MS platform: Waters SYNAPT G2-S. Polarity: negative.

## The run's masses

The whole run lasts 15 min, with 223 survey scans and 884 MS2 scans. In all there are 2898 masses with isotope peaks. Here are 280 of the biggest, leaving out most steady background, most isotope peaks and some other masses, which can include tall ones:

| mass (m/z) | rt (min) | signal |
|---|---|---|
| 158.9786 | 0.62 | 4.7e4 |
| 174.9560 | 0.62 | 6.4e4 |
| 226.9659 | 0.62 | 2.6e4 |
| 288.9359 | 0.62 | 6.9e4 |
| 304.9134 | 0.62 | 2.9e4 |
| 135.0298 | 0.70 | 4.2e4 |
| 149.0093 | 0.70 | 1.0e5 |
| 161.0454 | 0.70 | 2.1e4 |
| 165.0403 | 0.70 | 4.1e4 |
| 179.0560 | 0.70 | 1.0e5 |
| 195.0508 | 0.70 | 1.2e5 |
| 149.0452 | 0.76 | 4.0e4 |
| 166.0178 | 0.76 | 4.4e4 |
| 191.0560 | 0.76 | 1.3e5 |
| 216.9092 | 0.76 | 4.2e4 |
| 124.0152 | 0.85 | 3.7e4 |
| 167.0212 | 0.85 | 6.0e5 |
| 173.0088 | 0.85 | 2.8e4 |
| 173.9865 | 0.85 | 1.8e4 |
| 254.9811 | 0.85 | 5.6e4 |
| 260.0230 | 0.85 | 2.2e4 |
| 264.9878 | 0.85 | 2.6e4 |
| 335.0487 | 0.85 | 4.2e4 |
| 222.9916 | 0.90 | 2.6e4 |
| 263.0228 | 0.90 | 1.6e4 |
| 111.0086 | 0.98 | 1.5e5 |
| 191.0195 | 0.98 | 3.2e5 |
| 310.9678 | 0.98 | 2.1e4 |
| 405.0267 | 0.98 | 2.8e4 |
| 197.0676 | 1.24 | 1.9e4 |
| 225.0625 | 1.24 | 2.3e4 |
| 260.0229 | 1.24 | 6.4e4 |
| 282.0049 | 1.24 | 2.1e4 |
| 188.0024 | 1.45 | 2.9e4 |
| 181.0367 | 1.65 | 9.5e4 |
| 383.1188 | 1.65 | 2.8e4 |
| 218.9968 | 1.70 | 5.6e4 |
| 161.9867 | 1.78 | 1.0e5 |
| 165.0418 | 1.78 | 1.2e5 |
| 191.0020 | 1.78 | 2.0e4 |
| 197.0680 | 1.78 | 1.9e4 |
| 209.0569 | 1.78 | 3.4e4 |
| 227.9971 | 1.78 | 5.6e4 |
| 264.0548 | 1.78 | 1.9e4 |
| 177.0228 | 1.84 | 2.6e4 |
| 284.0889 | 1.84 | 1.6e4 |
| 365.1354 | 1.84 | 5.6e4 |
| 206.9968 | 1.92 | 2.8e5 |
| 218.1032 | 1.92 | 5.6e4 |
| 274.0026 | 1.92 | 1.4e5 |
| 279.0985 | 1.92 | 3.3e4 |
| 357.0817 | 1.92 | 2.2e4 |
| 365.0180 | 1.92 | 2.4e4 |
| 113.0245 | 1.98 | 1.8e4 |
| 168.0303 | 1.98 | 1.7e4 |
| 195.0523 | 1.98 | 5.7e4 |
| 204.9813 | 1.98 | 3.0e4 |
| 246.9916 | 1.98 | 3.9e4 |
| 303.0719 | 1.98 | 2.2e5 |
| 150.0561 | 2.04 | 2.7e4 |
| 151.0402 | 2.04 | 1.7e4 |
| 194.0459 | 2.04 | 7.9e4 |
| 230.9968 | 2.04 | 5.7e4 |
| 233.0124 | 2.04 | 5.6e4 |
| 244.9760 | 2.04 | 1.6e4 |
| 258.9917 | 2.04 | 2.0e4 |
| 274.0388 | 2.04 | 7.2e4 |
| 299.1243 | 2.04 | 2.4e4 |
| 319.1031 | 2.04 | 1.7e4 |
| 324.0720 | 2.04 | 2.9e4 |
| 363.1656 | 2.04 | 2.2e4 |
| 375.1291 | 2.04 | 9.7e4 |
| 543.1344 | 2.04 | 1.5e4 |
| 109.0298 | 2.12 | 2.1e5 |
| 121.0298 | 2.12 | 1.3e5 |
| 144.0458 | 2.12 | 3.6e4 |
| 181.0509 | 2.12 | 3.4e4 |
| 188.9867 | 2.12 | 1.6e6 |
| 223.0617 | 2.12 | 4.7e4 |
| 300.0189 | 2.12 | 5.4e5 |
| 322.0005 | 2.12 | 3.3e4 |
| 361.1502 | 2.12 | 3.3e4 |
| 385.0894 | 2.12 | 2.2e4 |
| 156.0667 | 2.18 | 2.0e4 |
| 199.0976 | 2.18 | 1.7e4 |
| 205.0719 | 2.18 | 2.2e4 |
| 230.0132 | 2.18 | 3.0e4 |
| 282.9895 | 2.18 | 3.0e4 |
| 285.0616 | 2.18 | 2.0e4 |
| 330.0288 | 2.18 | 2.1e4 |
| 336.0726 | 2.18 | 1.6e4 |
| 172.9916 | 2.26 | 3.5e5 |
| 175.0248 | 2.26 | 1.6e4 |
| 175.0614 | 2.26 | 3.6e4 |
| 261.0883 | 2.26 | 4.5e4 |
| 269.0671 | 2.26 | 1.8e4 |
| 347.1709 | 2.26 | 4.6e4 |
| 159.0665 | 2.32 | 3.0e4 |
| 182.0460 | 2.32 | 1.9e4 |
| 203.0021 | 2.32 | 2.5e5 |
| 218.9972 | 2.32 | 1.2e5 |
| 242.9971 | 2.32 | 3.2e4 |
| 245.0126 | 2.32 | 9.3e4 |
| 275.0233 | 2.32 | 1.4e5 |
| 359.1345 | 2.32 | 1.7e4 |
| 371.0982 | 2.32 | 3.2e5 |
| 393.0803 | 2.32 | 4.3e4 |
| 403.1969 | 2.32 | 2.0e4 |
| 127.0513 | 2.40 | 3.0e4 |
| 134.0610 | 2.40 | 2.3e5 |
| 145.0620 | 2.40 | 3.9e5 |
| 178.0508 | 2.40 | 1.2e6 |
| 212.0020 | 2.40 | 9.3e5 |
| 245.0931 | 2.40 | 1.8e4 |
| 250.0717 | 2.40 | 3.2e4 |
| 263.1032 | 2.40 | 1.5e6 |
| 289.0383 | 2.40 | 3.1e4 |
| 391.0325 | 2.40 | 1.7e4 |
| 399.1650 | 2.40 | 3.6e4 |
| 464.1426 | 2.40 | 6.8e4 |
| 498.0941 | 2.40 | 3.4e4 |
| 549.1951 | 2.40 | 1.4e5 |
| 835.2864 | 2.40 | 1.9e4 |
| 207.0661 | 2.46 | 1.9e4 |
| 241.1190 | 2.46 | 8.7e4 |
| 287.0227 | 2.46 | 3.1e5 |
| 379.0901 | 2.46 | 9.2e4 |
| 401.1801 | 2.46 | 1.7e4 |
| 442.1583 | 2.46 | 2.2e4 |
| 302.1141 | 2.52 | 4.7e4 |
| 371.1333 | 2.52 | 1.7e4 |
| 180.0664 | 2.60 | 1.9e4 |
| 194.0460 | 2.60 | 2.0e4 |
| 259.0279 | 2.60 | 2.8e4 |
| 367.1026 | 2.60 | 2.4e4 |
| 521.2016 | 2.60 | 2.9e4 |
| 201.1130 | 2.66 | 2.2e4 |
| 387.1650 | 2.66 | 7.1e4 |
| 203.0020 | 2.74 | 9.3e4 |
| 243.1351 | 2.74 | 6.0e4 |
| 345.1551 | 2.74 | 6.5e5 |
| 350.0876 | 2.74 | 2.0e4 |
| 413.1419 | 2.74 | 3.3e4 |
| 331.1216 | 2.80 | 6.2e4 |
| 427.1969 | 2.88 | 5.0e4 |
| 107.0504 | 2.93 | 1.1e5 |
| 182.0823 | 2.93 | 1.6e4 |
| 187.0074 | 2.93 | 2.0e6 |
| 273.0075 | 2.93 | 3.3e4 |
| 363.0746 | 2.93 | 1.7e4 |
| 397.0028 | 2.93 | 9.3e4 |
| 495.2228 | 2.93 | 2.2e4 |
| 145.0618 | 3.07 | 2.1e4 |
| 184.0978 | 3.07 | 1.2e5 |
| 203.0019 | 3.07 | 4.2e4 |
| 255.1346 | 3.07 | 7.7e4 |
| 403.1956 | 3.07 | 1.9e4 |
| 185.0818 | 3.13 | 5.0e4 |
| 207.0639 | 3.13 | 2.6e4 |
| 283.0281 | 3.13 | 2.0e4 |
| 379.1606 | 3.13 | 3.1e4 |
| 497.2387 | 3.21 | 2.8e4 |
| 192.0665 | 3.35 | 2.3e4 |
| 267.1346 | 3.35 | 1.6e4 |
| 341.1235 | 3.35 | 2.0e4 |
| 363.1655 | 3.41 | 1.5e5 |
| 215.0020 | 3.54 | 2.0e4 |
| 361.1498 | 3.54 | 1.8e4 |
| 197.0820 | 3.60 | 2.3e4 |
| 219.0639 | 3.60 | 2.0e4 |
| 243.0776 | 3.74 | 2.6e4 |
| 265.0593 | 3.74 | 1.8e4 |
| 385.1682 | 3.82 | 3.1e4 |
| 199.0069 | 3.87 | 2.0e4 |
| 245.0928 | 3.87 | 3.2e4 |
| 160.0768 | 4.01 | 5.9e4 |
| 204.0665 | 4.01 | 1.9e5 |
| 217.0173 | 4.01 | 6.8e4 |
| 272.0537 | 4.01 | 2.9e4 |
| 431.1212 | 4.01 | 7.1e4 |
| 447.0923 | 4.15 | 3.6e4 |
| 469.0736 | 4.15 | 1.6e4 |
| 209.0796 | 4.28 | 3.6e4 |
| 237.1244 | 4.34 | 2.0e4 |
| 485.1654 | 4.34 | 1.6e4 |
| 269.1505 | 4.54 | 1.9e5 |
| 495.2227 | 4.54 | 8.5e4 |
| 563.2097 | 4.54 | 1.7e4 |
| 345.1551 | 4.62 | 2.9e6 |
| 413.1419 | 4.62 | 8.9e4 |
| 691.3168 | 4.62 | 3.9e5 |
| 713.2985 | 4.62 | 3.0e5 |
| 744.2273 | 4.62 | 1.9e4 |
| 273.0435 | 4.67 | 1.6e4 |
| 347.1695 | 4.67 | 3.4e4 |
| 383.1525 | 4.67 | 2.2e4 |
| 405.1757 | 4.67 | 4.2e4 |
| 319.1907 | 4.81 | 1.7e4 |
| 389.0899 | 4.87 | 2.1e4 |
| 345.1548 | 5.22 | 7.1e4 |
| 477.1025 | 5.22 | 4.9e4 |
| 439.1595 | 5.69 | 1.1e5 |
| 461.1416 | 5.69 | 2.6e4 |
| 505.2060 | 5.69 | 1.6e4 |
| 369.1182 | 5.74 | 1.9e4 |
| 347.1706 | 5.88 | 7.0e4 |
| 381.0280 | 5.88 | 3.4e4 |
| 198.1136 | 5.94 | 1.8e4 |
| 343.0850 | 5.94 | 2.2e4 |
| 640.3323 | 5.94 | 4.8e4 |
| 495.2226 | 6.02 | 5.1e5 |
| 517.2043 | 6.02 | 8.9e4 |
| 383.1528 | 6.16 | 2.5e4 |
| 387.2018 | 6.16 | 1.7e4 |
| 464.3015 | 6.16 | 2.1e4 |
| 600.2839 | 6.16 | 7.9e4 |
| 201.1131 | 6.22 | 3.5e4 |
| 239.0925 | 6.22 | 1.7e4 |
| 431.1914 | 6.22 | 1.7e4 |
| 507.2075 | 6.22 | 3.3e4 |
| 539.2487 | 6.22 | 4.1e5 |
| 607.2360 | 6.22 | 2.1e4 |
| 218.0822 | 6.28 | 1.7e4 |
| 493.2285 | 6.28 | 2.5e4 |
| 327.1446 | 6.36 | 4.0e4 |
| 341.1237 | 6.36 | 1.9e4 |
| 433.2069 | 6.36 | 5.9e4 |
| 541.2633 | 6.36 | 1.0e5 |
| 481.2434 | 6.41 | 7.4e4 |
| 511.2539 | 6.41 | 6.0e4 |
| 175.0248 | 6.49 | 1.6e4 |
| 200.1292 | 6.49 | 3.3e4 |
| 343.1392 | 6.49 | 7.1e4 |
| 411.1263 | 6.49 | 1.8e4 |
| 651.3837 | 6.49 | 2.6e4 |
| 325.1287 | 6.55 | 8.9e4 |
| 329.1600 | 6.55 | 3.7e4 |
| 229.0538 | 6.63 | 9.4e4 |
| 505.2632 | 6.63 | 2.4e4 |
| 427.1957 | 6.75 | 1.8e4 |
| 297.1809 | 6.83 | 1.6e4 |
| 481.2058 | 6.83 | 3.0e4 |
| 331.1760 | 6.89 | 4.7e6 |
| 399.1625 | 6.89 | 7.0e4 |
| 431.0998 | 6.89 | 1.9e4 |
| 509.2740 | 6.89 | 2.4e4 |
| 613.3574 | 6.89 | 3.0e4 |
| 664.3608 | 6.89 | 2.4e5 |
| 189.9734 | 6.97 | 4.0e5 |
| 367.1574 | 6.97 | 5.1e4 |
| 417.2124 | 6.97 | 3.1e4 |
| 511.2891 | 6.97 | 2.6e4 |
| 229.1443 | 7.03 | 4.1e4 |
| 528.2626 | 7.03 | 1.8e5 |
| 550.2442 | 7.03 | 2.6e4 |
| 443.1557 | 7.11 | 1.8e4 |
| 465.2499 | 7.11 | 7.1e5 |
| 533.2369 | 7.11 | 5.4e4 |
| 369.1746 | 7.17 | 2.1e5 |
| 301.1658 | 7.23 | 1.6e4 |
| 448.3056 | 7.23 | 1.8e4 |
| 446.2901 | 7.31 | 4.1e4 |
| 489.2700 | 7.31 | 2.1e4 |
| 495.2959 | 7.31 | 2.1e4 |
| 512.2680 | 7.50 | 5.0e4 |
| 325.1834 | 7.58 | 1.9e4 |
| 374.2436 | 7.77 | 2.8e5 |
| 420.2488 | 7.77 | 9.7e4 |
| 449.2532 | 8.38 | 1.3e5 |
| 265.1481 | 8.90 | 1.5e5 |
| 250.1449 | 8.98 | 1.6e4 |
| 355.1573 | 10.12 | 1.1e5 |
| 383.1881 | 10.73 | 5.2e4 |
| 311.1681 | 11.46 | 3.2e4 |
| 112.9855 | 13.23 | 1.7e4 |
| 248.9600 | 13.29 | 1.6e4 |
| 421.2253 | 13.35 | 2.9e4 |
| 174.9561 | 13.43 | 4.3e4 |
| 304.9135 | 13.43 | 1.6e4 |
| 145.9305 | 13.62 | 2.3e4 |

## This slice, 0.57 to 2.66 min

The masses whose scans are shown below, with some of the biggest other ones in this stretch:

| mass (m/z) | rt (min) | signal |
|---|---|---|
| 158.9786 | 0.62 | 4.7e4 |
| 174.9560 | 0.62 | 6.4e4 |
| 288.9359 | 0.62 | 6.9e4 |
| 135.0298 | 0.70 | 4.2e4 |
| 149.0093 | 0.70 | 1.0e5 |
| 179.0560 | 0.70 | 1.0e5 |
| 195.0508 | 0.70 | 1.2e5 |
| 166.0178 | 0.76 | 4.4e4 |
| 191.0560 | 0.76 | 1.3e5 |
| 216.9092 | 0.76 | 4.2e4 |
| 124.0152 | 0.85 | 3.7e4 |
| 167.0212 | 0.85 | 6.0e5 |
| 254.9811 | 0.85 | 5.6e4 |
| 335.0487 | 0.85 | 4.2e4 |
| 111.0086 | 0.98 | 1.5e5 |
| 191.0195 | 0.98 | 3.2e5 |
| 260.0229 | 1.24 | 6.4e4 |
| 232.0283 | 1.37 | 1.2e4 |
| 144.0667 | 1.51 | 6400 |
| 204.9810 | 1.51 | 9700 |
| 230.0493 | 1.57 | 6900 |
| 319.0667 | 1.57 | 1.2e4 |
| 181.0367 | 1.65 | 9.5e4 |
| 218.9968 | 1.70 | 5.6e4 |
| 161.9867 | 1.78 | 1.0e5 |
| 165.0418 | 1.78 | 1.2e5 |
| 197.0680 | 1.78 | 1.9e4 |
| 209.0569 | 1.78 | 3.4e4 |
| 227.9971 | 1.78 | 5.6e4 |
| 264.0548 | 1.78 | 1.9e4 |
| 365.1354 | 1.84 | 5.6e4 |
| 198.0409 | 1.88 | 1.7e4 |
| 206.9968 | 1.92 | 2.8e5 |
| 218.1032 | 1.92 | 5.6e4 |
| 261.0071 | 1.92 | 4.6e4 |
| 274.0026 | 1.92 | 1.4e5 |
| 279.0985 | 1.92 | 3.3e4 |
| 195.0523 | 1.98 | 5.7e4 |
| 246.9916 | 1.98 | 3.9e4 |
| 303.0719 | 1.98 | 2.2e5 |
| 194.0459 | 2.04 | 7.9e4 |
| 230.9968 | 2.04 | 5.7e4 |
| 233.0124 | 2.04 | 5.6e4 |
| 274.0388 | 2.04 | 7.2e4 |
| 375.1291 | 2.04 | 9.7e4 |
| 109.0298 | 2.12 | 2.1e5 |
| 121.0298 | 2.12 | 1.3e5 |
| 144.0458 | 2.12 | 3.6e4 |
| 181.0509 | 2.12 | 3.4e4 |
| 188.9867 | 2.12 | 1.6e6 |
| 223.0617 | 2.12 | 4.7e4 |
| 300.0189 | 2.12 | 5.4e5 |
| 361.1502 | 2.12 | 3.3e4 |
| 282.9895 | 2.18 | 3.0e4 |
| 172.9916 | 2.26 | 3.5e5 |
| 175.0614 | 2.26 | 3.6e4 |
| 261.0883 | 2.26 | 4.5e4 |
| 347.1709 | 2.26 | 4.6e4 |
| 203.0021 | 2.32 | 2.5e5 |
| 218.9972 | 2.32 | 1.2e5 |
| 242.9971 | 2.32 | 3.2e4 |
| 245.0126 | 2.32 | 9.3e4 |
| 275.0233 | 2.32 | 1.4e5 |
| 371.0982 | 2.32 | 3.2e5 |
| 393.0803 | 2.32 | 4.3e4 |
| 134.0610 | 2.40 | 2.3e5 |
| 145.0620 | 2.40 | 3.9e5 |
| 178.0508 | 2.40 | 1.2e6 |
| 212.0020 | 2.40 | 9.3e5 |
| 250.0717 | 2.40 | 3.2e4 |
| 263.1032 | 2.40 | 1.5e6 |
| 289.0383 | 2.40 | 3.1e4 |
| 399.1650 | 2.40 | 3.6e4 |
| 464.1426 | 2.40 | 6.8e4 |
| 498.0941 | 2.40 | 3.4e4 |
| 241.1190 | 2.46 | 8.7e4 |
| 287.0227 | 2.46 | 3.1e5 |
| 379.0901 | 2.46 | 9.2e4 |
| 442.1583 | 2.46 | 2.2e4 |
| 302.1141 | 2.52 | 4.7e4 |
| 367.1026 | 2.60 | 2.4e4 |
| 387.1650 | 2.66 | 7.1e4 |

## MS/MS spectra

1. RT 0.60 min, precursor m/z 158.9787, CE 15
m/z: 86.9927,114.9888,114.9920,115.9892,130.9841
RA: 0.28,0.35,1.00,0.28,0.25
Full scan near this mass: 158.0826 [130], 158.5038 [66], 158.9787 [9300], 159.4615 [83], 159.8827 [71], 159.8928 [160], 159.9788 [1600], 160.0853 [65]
Precursor loses CO to 130.9841, CO2 to 114.9888. No formula scored well. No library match.

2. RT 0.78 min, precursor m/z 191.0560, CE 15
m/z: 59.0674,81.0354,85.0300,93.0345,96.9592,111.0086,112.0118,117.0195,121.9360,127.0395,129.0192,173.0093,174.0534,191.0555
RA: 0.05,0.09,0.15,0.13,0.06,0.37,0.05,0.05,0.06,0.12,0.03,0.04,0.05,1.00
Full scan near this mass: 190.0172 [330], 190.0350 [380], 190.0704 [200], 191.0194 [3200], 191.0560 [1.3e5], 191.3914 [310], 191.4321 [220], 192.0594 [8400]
Composition C7H11O6-; not identified further.
Peak assignments: 81.0354: C5H5O- (loss of C2H6O5) | 85.0300: C4H5O2- (loss of C3H6O4) | 93.0345: C6H5O- | 111.0086: C5H3O3- | 117.0195: C4H5O4- (loss of C3H6O2) | 127.0395: C6H7O3- (loss of CH2O2 + H2O) | 129.0192: C5H5O4- (loss of C2H6O2) | 191.0555: C7H11O6- precursor

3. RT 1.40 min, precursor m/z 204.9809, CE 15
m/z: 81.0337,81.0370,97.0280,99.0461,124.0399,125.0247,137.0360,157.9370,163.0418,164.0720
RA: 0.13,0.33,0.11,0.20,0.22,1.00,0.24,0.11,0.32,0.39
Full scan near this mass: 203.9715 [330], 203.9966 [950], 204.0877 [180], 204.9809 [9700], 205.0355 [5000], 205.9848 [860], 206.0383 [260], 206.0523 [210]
Best ion formula, uncertain: C6H5O6S-. Some main peaks are unassigned, so the spectrum may be mixed.

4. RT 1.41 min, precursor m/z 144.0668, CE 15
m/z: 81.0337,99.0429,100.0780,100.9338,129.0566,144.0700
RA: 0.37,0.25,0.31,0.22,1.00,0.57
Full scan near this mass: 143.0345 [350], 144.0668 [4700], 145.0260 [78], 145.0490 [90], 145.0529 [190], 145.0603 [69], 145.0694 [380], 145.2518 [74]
Precursor loses CO2 to 100.0780. Tentative formulas, best first: C6H10NO3-, score 0.80. Top candidate: [M-H]- of C6H11NO3. Under C6H10NO3-: peaks explained: 100.0780 C5H10NO-, 81.0337 C5H5O-. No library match.

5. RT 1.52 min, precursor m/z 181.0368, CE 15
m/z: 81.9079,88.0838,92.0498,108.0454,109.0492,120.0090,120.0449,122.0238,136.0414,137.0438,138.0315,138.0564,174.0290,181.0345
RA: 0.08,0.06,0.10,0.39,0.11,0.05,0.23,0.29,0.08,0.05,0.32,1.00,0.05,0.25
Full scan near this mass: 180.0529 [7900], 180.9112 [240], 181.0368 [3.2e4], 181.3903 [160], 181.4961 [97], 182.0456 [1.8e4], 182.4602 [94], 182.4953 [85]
C6H5N4O3-; most likely C6H6N4O3 as [M-H]-. No structure assigned.
Chance of each structure for C6H6N4O3 [M-H]-: 1-methyluric acid, Cn1c(=O)[nH]c2[nH]c(=O)[nH]c2c1=O 29% | 9-Methyluric acid, Cn1c(=O)[nH]c2c(=O)[nH]c(=O)[nH]c21 15% | 7-Methyluric acid, Cn1c(=O)[nH]c2[nH]c(=O)[nH]c(=O)c21 9% | 3-methyluric acid, Cn1c(=O)[nH]c(=O)c2[nH]c(=O)[nH]c21 7% | 3-hydroxy-9-methylpurine-2,6-dione, Cn1cnc2c(=O)[nH]c(=O)n(O)c21 3% | other 37%
Peak assignments: 138.0315: C5H4N3O2- (loss of HNCO)

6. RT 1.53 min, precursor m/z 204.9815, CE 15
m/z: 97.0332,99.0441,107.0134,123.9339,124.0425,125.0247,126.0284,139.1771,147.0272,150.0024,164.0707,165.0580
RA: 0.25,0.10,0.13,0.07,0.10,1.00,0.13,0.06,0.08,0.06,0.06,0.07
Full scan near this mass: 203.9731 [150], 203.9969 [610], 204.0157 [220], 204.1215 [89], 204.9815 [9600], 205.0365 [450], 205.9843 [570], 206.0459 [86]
C6H5O6S-; most likely C6H6O6S as [M-H]-. No structure assigned. Likely class: Organic sulfuric acids and derivatives. This scan alone may not settle the call.
Chance of each structure for C6H6O6S [M-H]-: Pyrogallol-2-O-sulfate, O=S(=O)(O)Oc1c(O)cccc1O 6% | 4-hydroxycatechol sulfate, O=S(=O)(O)Oc1cc(O)ccc1O 6% | Pyrogallol-1-O-sulphate, O=S(=O)(O)Oc1cccc(O)c1O 4% | (3,4-dihydroxyphenyl) hydrogen sulfate, O=S(=O)(O)Oc1ccc(O)c(O)c1 (in silico) 3% | other 81%
Peak assignments: 125.0247: C6H5O3- (loss of SO3)

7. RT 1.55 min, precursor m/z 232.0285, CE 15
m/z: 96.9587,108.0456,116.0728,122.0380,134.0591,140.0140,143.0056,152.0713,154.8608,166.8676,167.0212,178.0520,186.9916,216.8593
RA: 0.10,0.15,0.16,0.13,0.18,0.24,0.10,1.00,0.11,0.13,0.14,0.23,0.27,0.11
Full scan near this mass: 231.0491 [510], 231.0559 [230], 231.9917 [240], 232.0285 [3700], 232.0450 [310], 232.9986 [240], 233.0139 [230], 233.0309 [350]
C8H10NO5S-; most likely C8H11NO5S as [M-H]-. No structure assigned. Likely class: Organic sulfuric acids and derivatives. This scan alone may not settle the call.
Chance of each structure for C8H11NO5S [M-H]-: dopamine 3-O-sulfate, NCCc1ccc(O)c(OS(=O)(=O)O)c1 9% | dopamine 4-O-sulfate, NCCc1ccc(OS(=O)(=O)O)c(O)c1 8% | other 83%
Peak assignments: 108.0456: C6H6NO- (loss of C2H4O4S) | 116.0728: C5H10NO2- (loss of C3O3S) | 152.0713: C8H10NO2- (loss of SO3)

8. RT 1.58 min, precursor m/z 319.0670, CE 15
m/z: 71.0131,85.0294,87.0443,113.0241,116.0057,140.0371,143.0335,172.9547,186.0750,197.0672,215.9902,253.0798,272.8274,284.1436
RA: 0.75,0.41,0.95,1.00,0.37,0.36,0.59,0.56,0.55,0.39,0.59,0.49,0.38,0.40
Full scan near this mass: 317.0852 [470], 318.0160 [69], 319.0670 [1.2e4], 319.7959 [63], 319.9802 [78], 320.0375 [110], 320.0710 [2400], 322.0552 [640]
Best ion formula, uncertain: C12H15O10-. Some main peaks are unassigned, so the spectrum may be mixed.

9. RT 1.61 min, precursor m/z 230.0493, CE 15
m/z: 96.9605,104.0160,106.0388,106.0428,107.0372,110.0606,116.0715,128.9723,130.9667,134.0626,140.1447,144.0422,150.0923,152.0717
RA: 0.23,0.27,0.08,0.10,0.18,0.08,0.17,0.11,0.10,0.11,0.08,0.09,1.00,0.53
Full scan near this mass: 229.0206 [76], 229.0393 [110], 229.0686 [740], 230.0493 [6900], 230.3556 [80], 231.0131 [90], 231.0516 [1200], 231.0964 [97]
C9H12NO4S-; most likely C9H13NO4S as [M-H]-. No structure assigned. Likely class: Organic sulfuric acids and derivatives. This scan alone may not settle the call.
Chance of each structure for C9H13NO4S [M-H]-: CN(C)Cc1cccc(OS(=O)(=O)O)c1 (in silico) 10% | other 90%
Peak assignments: 96.9605: HO4S- (loss of C9H11N) | 110.0606: C6H8NO- (loss of C3H4O3S) | 116.0715: C5H10NO2- (loss of C4H2O2S) | 134.0626: C8H8NO- (loss of CH4O3S) | 150.0923: C9H12NO- (loss of SO3) | 152.0717: C8H10NO2- (loss of CH2O2S)

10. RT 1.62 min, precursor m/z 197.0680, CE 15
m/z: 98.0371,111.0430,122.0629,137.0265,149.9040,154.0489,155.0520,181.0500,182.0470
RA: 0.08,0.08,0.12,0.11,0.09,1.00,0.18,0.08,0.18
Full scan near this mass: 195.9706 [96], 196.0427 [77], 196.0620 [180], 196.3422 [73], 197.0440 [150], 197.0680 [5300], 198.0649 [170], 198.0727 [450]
C7H9N4O3-; most likely C7H10N4O3 as [M-H]-. No structure assigned. This scan alone may not settle the call.
Chance of each structure for C7H10N4O3 [M-H]-: CN(C=O)c1c(N)[nH]c(=O)n(C)c1=O 5% | CNc1[nH]c(=O)[nH]c(=O)c1N(C)C=O 5% | 6-Amino-5-(N-methylformylamino)-1-methyluracil, CN(C=O)c1c(N)n(C)c(=O)[nH]c1=O 4% | 6-Amino-5-formamido-1,3-dimethyluracil, Cn1c(N)c(NC=O)c(=O)n(C)c1=O 3% | other 83%
Peak assignments: 98.0371: C3H4N3O- (loss of C4H5NO2)

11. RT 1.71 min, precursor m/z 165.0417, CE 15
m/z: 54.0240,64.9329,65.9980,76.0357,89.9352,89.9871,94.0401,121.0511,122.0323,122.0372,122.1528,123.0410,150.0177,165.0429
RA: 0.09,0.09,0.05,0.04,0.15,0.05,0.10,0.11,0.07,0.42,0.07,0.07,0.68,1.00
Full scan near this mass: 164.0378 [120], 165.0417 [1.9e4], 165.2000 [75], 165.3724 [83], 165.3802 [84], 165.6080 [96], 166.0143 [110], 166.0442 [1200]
C6H5N4O2-; most likely C6H6N4O2 as [M-H]-. No structure assigned.
Chance of each structure for C6H6N4O2 [M-H]-: 1-methyl-7,9-dihydropurine-6,8-dione, Cn1cnc2[nH]c(=O)[nH]c2c1=O 11% | 9-methyl-6,7,8,9-tetrahydro-1H-purine-6,8-dione, Cn1c(=O)[nH]c2c(=O)[nH]cnc21 9% | 3-methyl-7,9-dihydropurine-2,8-dione, Cn1c(=O)ncc2[nH]c(=O)[nH]c21 8% | 3-Methylxanthine, Cn1c(=O)[nH]c(=O)c2[nH]cnc21 7% | other 65%
Peak assignments: 65.9980: C3NO- (loss of C3H5N3O) | 94.0401: C4H4N3- (loss of C2HNO2) | 121.0511: C5H5N4- (loss of CO2) | 122.0372: C5H4N3O- (loss of HNCO) | 165.0429: C6H5N4O2- precursor

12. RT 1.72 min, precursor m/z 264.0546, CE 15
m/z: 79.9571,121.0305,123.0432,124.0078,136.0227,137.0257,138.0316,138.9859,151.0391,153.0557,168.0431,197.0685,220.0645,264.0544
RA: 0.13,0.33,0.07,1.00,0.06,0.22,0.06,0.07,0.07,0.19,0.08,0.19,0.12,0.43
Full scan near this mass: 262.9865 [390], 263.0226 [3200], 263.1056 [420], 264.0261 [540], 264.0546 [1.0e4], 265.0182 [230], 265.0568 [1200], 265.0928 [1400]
Best ion formula, uncertain: C9H14NO6S-.
Peak assignments: 121.0305: C7H5O2- | 124.0078: C2H6NO3S- (loss of C7H8O3) | 136.0227: C7H6NS- | 137.0257: C7H5O3- | 151.0391: C8H7O3- | 153.0557: C8H9O3- (loss of CH5NO3S) | 220.0645: C8H14NO4S- (loss of CO2) | 264.0544: C9H14NO6S- precursor

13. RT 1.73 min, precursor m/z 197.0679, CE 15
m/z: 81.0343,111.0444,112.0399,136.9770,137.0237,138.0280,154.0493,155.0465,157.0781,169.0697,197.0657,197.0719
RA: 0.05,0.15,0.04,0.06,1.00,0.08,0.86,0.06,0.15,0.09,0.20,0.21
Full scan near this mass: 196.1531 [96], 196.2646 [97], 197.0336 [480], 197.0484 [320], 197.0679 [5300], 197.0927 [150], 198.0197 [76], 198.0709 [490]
Comes out with scan 12, which has this ion among its fragments, so it may be a piece formed before the scan. From this scan alone: Composition C7H9N4O3-; not identified further.

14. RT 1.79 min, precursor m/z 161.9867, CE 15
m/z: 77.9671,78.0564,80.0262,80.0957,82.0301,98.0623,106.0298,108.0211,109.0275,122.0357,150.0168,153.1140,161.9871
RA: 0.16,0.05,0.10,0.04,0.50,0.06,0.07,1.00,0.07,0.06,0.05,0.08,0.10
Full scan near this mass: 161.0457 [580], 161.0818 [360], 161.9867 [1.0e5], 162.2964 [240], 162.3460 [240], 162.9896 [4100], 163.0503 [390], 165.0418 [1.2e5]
Best ion formula, uncertain: C4H4NO4S-. This scan alone may not settle the call. Some main peaks are unassigned, so the spectrum may be mixed.

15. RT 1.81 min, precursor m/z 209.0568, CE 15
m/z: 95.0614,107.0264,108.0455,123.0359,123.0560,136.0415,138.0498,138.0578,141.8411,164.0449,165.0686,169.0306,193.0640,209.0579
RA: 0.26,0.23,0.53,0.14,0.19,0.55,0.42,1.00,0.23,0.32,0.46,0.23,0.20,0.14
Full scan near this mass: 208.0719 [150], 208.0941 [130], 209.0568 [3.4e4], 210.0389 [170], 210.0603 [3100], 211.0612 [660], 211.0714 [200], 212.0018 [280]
Best ion formula, uncertain: C9H9N2O4-. Some main peaks are unassigned, so the spectrum may be mixed.

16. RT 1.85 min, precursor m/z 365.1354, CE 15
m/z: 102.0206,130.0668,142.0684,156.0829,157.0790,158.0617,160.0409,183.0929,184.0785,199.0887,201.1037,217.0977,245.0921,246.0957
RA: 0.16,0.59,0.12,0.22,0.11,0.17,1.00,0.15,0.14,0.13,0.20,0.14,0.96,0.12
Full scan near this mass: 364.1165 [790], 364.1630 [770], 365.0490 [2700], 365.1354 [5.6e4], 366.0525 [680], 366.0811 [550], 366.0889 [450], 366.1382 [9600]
Tentatively Tryptophan 2-C-mannoside, NC(Cc1c(C2OC(CO)C(O)C(O)C2O)[nH]c2ccccc12)C(=O)O or a related isomer (C17H22N2O7, [M-H]-).
Chance of each structure for C17H22N2O7 [M-H]-: Tryptophan 2-C-mannoside, NC(Cc1c(C2OC(CO)C(O)C(O)C2O)[nH]c2ccccc12)C(=O)O 43% | O=C(O)C1Cc2c([nH]c3ccccc23)C(C(O)C(O)C(O)C(O)CO)N1 7% | 1-beta-D-Glucopyranosyl-L-tryptophan, NC(Cc1cn(C2OC(CO)C(O)C(O)C2O)c2ccccc12)C(=O)O 3% | other 47%
Peak assignments: 102.0206: C3H4NO3- | 130.0668: C9H8N- | 156.0829: C11H10N- | 158.0617: C10H8NO- | 160.0409: C9H6NO2- | 183.0929: C12H11N2- (loss of C5H10O7) | 184.0785: C12H10NO- (loss of C5H11NO6) | 199.0887: C12H11N2O- (loss of C5H10O6) | 201.1037: C12H13N2O- (loss of C5H8O6) | 217.0977: C12H13N2O2- (loss of C5H8O5) | 245.0921: C13H13N2O3- (loss of C4H8O4)

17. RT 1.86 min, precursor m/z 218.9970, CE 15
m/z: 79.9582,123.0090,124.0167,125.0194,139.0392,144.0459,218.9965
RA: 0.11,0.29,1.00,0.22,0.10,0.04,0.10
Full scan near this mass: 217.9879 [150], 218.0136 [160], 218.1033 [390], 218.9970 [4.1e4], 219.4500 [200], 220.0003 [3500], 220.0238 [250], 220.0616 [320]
C7H7O6S-; most likely C7H8O6S as [M-H]-. No structure assigned. This scan alone may not settle the call.
Peak assignments: 139.0392: C7H7O3- (loss of SO3) | 218.9965: C7H7O6S- precursor

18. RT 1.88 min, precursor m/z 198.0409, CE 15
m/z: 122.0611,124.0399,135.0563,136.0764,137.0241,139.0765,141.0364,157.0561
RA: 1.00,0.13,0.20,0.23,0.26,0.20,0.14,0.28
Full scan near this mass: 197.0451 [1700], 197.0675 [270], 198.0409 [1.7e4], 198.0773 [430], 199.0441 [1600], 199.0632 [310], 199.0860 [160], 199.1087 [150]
Precursor loses C2H2O3 to 124.0399. Tentative formulas, best first: C8H8NO5-, score 0.79. Top candidate: [M-H]- of C8H9NO5. Under C8H8NO5-: assigned ions: 137.0241 C7H5O3-, 124.0399 C6H6NO2-. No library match.

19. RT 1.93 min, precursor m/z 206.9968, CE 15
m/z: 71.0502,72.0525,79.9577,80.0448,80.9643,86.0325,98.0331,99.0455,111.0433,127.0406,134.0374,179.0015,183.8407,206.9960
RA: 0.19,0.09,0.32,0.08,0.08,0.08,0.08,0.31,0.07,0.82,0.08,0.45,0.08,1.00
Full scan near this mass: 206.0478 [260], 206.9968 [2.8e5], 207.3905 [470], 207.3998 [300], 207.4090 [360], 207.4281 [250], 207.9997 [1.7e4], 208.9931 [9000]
C6H7O6S-; most likely C6H8O6S as [M-H]-. No structure assigned.
Chance of each structure for C6H8O6S [M-H]-: furaneol sulfate, CC1=C(OS(=O)(=O)O)C(=O)C(C)O1 10% | 4.5-Dimethyl-3-hydroxy-2,5-dihydrofuran-2-one sulfate, CC1=C(OS(=O)(=O)O)C(=O)OC1C 5% | other 85%
Peak assignments: 71.0502: C4H7O- (loss of C2O5S) | 80.9643: HO3S- (loss of C6H6O3) | 99.0455: C5H7O2- (loss of CO4S) | 127.0406: C6H7O3- (loss of SO3) | 179.0015: C5H7O5S- (loss of CO) | 206.9960: C6H7O6S- precursor

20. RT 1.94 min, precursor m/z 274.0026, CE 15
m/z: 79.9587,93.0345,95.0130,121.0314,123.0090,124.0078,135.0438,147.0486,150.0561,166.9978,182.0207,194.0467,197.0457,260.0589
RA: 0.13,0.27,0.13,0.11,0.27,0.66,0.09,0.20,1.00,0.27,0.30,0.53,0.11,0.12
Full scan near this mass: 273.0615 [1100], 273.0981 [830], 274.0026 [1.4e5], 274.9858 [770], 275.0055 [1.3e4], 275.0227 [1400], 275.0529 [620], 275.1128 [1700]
Tentatively 4-Hydroxyhippuric acid sulfate, O=C(O)CNC(=O)c1cccc(OS(=O)(=O)O)c1 or a related isomer (C9H9NO7S, [M-H]-).
Peak assignments: 93.0345: C6H5O- (loss of C3H3NO6S) | 95.0130: C5H3O2- (loss of C4H5NO5S) | 150.0561: C8H8NO2- (loss of CO5S) | 194.0467: C9H8NO4- (loss of SO3)

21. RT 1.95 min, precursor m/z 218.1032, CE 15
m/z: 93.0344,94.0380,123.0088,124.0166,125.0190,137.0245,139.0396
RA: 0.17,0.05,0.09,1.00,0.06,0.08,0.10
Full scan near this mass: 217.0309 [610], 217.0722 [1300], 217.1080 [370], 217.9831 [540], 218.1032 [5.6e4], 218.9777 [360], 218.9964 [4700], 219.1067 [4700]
Likely pantothenic acid, CC(C)(CO)C(O)C(=O)NCCC(=O)O (C9H17NO5, [M-H]-). Likely class: Organooxygen compounds.
Chance of each structure for C9H17NO5 [M-H]-: pantothenic acid, CC(C)(CO)C(O)C(=O)NCCC(=O)O 73% | other 27%
Peak assignments: 93.0344: C6H5O- | 137.0245: C7H5O3- | 139.0396: C7H7O3-

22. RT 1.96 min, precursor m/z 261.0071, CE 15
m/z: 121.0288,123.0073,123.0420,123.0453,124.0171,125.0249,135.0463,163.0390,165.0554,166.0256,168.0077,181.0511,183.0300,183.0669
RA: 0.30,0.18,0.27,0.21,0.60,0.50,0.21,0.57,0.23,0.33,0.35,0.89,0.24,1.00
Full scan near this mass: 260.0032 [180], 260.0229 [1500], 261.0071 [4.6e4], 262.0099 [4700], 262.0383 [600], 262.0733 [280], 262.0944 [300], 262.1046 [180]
Best ion formula, uncertain: C9H9O7S-.
Peak assignments: 121.0288: C7H5O2- (loss of C2H4O5S) | 123.0453: C7H7O2- (loss of C2H2O5S) | 125.0249: C6H5O3- (loss of C3H4O4S) | 135.0463: C8H7O2- (loss of CH2O5S) | 163.0390: C9H7O3- (loss of H2O4S) | 165.0554: C9H9O3- (loss of O4S) | 181.0511: C9H9O4- (loss of SO3) | 183.0300: C8H7O5- (loss of CH2O2S)

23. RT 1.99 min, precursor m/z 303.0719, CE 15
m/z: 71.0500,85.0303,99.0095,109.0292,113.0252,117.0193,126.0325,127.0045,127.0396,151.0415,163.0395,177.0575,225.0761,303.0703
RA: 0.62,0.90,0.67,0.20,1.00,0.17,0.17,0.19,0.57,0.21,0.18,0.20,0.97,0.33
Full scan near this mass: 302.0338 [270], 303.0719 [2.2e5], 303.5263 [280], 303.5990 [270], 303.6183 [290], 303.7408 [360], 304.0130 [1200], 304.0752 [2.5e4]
Best ion formula, uncertain: C12H15O9-.
Peak assignments: 71.0500: C4H7O- | 85.0303: C4H5O2- | 99.0095: C4H3O3- | 109.0292: C6H5O2- (loss of C6H10O7) | 113.0252: C5H5O3- (loss of C7H10O6) | 117.0193: C4H5O4- (loss of C8H10O5) | 127.0045: C5H3O4- (loss of C7H12O5) | 127.0396: C6H7O3- (loss of C6H8O6) | 151.0415: C8H7O3- (loss of C4H8O6) | 163.0395: C9H7O3- (loss of C3H8O6) | 225.0761: C11H13O5- (loss of CH2O4) | 303.0703: C12H15O9- precursor

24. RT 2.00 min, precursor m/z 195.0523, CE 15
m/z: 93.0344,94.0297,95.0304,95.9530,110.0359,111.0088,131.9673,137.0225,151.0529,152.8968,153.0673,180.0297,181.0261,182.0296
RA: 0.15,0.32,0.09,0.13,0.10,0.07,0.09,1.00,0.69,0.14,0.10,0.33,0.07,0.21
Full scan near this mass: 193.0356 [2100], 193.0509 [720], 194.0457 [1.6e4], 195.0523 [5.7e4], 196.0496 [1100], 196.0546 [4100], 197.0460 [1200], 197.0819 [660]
Tentatively 1,7-dimethyluric acid, Cn1c(=O)[nH]c2[nH]c(=O)n(C)c2c1=O or a related isomer (C7H8N4O3, [M-H]-). Likely class: Imidazopyrimidines.
Chance of each structure for C7H8N4O3 [M-H]-: 1,7-dimethyluric acid, Cn1c(=O)[nH]c2[nH]c(=O)n(C)c2c1=O 44% | 1,3-dimethyluric acid, Cn1c(=O)c2[nH]c(=O)[nH]c2n(C)c1=O 10% | 6,8-dihydroxy-3,7-dimethylpurin-2-one, Cn1c(=O)[nH]c(=O)c2c1[nH]c(=O)n2C 10% | other 36%
Peak assignments: 94.0297: C5H4NO- (loss of C2H3N3O2) | 110.0359: C4H4N3O- (loss of C3H3NO2) | 111.0088: C5H3O3- (loss of C2H4N4)

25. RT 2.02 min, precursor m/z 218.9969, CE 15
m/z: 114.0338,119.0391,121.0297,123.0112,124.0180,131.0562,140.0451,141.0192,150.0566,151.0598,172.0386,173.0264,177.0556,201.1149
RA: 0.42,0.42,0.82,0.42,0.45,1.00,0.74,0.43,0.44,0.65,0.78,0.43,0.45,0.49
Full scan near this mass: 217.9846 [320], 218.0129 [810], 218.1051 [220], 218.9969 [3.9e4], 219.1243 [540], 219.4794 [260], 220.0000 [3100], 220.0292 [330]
Composition C7H7O6S-; not identified further. This scan alone may not settle the call. Some main peaks are unassigned, so the spectrum may be mixed.

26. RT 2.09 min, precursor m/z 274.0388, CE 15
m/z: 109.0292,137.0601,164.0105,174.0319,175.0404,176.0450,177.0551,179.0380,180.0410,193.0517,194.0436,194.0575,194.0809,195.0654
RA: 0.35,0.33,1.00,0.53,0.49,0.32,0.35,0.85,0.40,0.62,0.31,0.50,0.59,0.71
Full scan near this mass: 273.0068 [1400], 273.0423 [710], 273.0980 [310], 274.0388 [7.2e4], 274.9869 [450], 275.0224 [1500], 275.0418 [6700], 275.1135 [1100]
C10H12NO6S-; most likely C10H13NO6S as [M-H]-. No structure assigned. Likely class: Organic sulfuric acids and derivatives. This scan alone may not settle the call.
Chance of each structure for C10H13NO6S [M-H]-: CC(=O)NCCc1ccc(OS(=O)(=O)O)c(O)c1 (in silico) 6% | CC(=O)NCCc1ccc(O)c(OS(=O)(=O)O)c1 (in silico) 4% | other 90%
Peak assignments: 109.0292: C6H5O2- (loss of C4H7NO4S) | 137.0601: C8H9O2- (loss of C2H3NO4S) | 175.0404: C10H7O3- | 177.0551: C10H9O3- (loss of H3NO3S) | 193.0517: C10H9O4- (loss of H3NO2S) | 194.0809: C10H12NO3- (loss of SO3) | 195.0654: C10H11O4- (loss of HNO2S)

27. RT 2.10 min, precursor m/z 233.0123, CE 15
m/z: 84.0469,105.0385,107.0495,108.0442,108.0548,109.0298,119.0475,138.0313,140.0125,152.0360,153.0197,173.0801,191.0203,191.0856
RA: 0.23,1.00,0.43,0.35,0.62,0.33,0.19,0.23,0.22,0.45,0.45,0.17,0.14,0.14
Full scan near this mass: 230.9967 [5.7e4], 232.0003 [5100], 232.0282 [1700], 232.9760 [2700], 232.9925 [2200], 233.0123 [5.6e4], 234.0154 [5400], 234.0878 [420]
Best ion formula, uncertain: C8H9O6S-.

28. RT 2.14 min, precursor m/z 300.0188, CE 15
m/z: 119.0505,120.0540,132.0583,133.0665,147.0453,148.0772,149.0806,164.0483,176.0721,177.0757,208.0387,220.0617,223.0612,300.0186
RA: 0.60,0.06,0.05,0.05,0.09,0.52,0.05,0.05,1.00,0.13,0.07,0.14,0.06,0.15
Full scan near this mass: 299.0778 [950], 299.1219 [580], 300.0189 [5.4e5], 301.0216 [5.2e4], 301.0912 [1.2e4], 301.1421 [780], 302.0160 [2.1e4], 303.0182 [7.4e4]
C11H10NO7S-; most likely C11H11NO7S as [M-H]-. No structure assigned. Likely class: Carboxylic acids and derivatives.
Chance of each structure for C11H11NO7S [M-H]-: 2-[[(E)-3-(3-sulfooxyphenyl)prop-2-enoyl]amino]acetic acid, O=C(O)CNC(=O)C=Cc1cccc(OS(=O)(=O)O)c1 21% | C=C(C(=O)NCC(=O)O)c1ccc(OS(=O)(=O)O)cc1 (in silico) 3% | other 76%
Peak assignments: 119.0505: C8H7O- (loss of C3H3NO6S) | 133.0665: C9H9O- (loss of C2HNO6S) | 147.0453: C9H7O2- (loss of C2H3NO5S) | 148.0772: C9H10NO- (loss of C2O6S) | 176.0721: C10H10NO2- (loss of CO5S) | 220.0617: C11H10NO4- (loss of SO3) | 300.0186: C11H10NO7S- precursor

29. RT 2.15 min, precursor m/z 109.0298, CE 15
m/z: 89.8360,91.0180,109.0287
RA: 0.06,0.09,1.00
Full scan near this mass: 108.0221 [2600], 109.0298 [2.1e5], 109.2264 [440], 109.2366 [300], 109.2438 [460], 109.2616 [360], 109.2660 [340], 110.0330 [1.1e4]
C6H5O2-; most likely C6H6O2 as [M-H]-. No structure assigned. This scan alone may not settle the call.
Chance of each structure for C6H6O2 [M-H]-: 2-hydroxy-3-methylcyclopenta-2,4-dien-1-one, CC1=C(O)C(=O)C=C1 13% | Hydroquinone, Oc1ccc(O)cc1 8% | 3-methylcyclopent-3-ene-1,2-dione, CC1=CCC(=O)C1=O 5% | 2-hydroxy-3-methyl-4-methylidenecyclobut-2-en-1-one, C=C1C(=O)C(O)=C1C 5% | other 69%

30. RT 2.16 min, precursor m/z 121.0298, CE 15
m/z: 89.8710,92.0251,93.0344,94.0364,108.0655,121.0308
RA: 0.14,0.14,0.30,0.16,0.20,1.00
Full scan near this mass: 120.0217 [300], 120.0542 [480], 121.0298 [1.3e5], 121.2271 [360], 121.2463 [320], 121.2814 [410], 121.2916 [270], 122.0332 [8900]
C7H5O2-; most likely C7H6O2 as [M-H]-. No structure assigned.

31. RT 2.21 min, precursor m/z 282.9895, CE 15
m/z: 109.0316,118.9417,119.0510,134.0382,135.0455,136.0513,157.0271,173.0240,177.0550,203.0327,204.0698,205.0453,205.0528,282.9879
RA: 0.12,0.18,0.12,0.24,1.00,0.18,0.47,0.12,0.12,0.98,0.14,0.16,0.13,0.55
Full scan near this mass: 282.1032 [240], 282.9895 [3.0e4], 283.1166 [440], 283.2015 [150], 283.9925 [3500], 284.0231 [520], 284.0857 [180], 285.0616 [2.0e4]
C9H8NaO7S-; most likely C9H10O7S as [M+Na-2H]-. No structure assigned. This ion alone may not settle the call.
Peak assignments: 119.0510: C8H7O- (loss of CHNaO6S) | 135.0455: C8H7O2- (loss of CHNaO5S) | 157.0271: C8H6NaO2- (loss of CH2O5S) | 203.0327: C9H8NaO4- (loss of SO3) | 282.9879: C9H8NaO7S- precursor

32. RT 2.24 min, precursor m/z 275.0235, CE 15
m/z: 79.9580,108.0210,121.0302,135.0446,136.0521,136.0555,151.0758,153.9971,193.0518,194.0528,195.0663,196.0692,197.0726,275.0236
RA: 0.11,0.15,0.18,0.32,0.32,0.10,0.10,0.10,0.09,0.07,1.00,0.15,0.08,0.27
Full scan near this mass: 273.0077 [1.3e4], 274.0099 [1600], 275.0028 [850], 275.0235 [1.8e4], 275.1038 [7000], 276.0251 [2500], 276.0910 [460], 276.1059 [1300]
Tentatively Dihydro-ferulic acid sulfate, COc1cc(CCC(=O)O)ccc1OS(=O)(=O)O or a related isomer (C10H12O7S, [M-H]-). Likely class: Phenylpropanoic acids.
Chance of each structure for C10H12O7S [M-H]-: Dihydro-ferulic acid sulfate, COc1cc(CCC(=O)O)ccc1OS(=O)(=O)O 23% | COc1ccc(CCC(=O)O)cc1OS(=O)(=O)O 9% | other 68%
Peak assignments: 121.0302: C7H5O2- (loss of C3H6O5S) | 135.0446: C8H7O2- (loss of C2H4O5S) | 151.0758: C9H11O2- (loss of CO5S) | 193.0518: C10H9O4- (loss of H2O3S) | 195.0663: C10H11O4- (loss of SO3) | 275.0236: C10H11O7S- precursor

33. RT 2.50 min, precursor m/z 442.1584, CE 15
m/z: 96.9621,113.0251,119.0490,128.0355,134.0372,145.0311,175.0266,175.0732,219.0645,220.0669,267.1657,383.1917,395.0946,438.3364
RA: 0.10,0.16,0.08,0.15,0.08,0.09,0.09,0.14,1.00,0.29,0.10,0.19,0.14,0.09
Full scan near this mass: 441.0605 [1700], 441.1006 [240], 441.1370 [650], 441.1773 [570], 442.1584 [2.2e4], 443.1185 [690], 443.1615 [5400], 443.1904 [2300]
No formula scored well. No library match.

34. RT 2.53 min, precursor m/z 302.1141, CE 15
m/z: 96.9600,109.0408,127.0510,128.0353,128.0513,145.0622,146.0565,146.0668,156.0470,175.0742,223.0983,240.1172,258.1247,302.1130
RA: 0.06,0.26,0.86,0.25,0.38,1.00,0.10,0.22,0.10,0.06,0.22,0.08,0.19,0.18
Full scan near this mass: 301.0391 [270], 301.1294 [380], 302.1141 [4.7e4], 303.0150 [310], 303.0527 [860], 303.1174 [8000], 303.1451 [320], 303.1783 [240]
C15H16N3O4-; most likely C15H17N3O4 as [M-H]-. No structure assigned. Likely class: Carboxylic acids and derivatives.
Chance of each structure for C15H17N3O4 [M-H]-: indol-3-ylacetylglutamine, NC(=O)CCC(NC(=O)Cc1c[nH]c2ccccc12)C(=O)O 20% | NC(=O)CCC(NC(=O)Cc1cc2ccccc2[nH]1)C(=O)O 4% | other 76%
Peak assignments: 109.0408: C5H5N2O- (loss of C10H11NO3) | 127.0510: C5H7N2O2- (loss of C10H9NO2) | 128.0353: C5H6NO3- (loss of C10H10N2O) | 128.0513: C9H6N- (loss of C6H10N2O4) | 145.0622: C5H9N2O3- (loss of C10H7NO) | 146.0565: C4H8N3O3- (loss of C11H8O) | 156.0470: C10H6NO- (loss of C5H10N2O3) | 258.1247: C14H16N3O2- (loss of CO2) | 302.1130: C15H16N3O4- precursor

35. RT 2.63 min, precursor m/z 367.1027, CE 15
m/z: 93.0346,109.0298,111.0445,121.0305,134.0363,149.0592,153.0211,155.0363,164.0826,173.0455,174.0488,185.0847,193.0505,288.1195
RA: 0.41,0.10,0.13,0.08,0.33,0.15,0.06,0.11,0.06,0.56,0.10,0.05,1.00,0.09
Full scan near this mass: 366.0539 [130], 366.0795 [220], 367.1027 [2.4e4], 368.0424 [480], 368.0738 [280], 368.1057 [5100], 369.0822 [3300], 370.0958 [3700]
Composition C17H19O9-; not identified further.
Peak assignments: 93.0346: C6H5O- | 109.0298: C6H5O2- | 111.0445: C6H7O2- | 121.0305: C7H5O2- | 155.0363: C7H7O4- | 173.0455: C7H9O5- (loss of C10H10O4) | 193.0505: C10H9O4- (loss of C7H10O5)

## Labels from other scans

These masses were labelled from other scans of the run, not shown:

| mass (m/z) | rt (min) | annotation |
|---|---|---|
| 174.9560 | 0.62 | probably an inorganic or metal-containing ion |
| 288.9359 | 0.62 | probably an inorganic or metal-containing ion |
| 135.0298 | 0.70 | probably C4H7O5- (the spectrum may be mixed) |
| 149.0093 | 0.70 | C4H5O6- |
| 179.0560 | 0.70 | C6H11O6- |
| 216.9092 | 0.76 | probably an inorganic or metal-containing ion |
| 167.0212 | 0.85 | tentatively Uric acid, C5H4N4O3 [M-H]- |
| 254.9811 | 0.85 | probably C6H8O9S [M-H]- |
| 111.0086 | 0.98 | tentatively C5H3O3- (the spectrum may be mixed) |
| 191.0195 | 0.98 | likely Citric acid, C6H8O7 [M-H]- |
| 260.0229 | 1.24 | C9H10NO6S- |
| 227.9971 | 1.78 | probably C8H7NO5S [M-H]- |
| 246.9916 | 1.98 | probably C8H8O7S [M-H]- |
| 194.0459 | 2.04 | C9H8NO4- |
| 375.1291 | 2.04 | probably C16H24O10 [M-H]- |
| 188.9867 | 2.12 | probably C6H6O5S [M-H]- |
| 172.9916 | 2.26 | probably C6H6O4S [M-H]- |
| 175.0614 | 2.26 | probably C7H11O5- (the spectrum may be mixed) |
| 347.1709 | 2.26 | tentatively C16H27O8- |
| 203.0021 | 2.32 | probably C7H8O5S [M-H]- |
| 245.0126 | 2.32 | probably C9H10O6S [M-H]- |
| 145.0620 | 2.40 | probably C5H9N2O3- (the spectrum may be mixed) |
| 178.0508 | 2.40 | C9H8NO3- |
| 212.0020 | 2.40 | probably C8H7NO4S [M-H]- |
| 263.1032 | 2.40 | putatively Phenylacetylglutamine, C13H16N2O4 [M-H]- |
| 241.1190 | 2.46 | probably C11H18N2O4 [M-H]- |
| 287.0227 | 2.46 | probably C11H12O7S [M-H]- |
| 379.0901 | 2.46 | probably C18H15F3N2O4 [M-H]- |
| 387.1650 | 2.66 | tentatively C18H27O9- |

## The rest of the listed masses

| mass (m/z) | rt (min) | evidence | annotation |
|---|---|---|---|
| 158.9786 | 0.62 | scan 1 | unknown |
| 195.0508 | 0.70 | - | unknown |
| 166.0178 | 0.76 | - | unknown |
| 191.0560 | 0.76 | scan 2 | C7H11O6- |
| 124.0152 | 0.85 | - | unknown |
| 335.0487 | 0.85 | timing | probably [2M-H]- of the molecule that gives 167.0212 (tentatively Uric acid) |
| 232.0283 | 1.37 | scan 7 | probably C8H11NO5S [M-H]- |
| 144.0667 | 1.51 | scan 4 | unknown |
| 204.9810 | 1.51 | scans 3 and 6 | probably C6H6O6S [M-H]- |
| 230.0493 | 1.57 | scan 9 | probably C9H13NO4S [M-H]- |
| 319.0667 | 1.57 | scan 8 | tentatively C12H15O10- (the spectrum may be mixed) |
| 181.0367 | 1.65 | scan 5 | probably C6H6N4O3 [M-H]- |
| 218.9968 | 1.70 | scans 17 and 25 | probably C7H8O6S [M-H]- |
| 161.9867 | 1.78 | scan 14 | tentatively C4H4NO4S- (the spectrum may be mixed) |
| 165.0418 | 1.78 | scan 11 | probably C6H6N4O2 [M-H]- |
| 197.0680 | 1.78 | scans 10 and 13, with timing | C7H9N4O3-, probably an in-source fragment of the molecule that gives 264.0548 (tentatively C9H14NO6S-) |
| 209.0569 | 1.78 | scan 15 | tentatively C9H9N2O4- (the spectrum may be mixed) |
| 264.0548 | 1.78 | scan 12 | tentatively C9H14NO6S- |
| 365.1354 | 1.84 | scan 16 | tentatively Tryptophan 2-C-mannoside or an isomer, C17H22N2O7 [M-H]- |
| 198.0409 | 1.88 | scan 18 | unknown |
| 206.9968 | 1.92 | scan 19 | probably C6H8O6S [M-H]- |
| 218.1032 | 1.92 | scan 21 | likely pantothenic acid, C9H17NO5 [M-H]- |
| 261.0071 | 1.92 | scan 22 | tentatively C9H9O7S- |
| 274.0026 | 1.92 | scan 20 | tentatively 4-Hydroxyhippuric acid sulfate or an isomer, C9H9NO7S [M-H]- |
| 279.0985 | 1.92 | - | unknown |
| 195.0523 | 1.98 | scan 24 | tentatively 1,7-dimethyluric acid or an isomer, C7H8N4O3 [M-H]- |
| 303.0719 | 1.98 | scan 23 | tentatively C12H15O9- |
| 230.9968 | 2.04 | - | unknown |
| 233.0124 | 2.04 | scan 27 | tentatively C8H9O6S- |
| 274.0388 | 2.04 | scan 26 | probably C10H13NO6S [M-H]- |
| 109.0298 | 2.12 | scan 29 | probably C6H6O2 [M-H]- |
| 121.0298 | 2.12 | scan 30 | probably C7H6O2 [M-H]- |
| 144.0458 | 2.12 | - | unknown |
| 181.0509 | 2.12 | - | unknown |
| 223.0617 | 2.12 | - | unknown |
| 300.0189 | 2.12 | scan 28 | probably C11H11NO7S [M-H]- |
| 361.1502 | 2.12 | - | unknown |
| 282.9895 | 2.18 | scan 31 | probably C9H10O7S [M+Na-2H]- |
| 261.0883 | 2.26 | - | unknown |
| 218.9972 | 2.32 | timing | probably [M+HCOO]- of the molecule that gives 172.9916 (C6H6O4S) |
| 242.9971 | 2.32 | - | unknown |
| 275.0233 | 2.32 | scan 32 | tentatively Dihydro-ferulic acid sulfate or an isomer, C10H12O7S [M-H]- |
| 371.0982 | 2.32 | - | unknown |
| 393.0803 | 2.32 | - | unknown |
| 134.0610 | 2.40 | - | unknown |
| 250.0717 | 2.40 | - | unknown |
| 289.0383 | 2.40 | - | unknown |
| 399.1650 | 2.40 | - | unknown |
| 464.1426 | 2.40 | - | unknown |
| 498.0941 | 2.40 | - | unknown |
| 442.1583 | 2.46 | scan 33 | unknown |
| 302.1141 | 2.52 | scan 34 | probably C15H17N3O4 [M-H]- |
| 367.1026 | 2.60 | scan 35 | C17H19O9- |

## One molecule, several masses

- At 0.85 min, 2 masses probably come from one molecule, tentatively Uric acid (C5H4N4O3): 167.0212 [M-H]- and 335.0487 [2M-H]-.
- At 2.26 min, 2 masses probably come from one molecule, C6H6O4S: 172.9916 [M-H]- and 218.9972 [M+HCOO]-.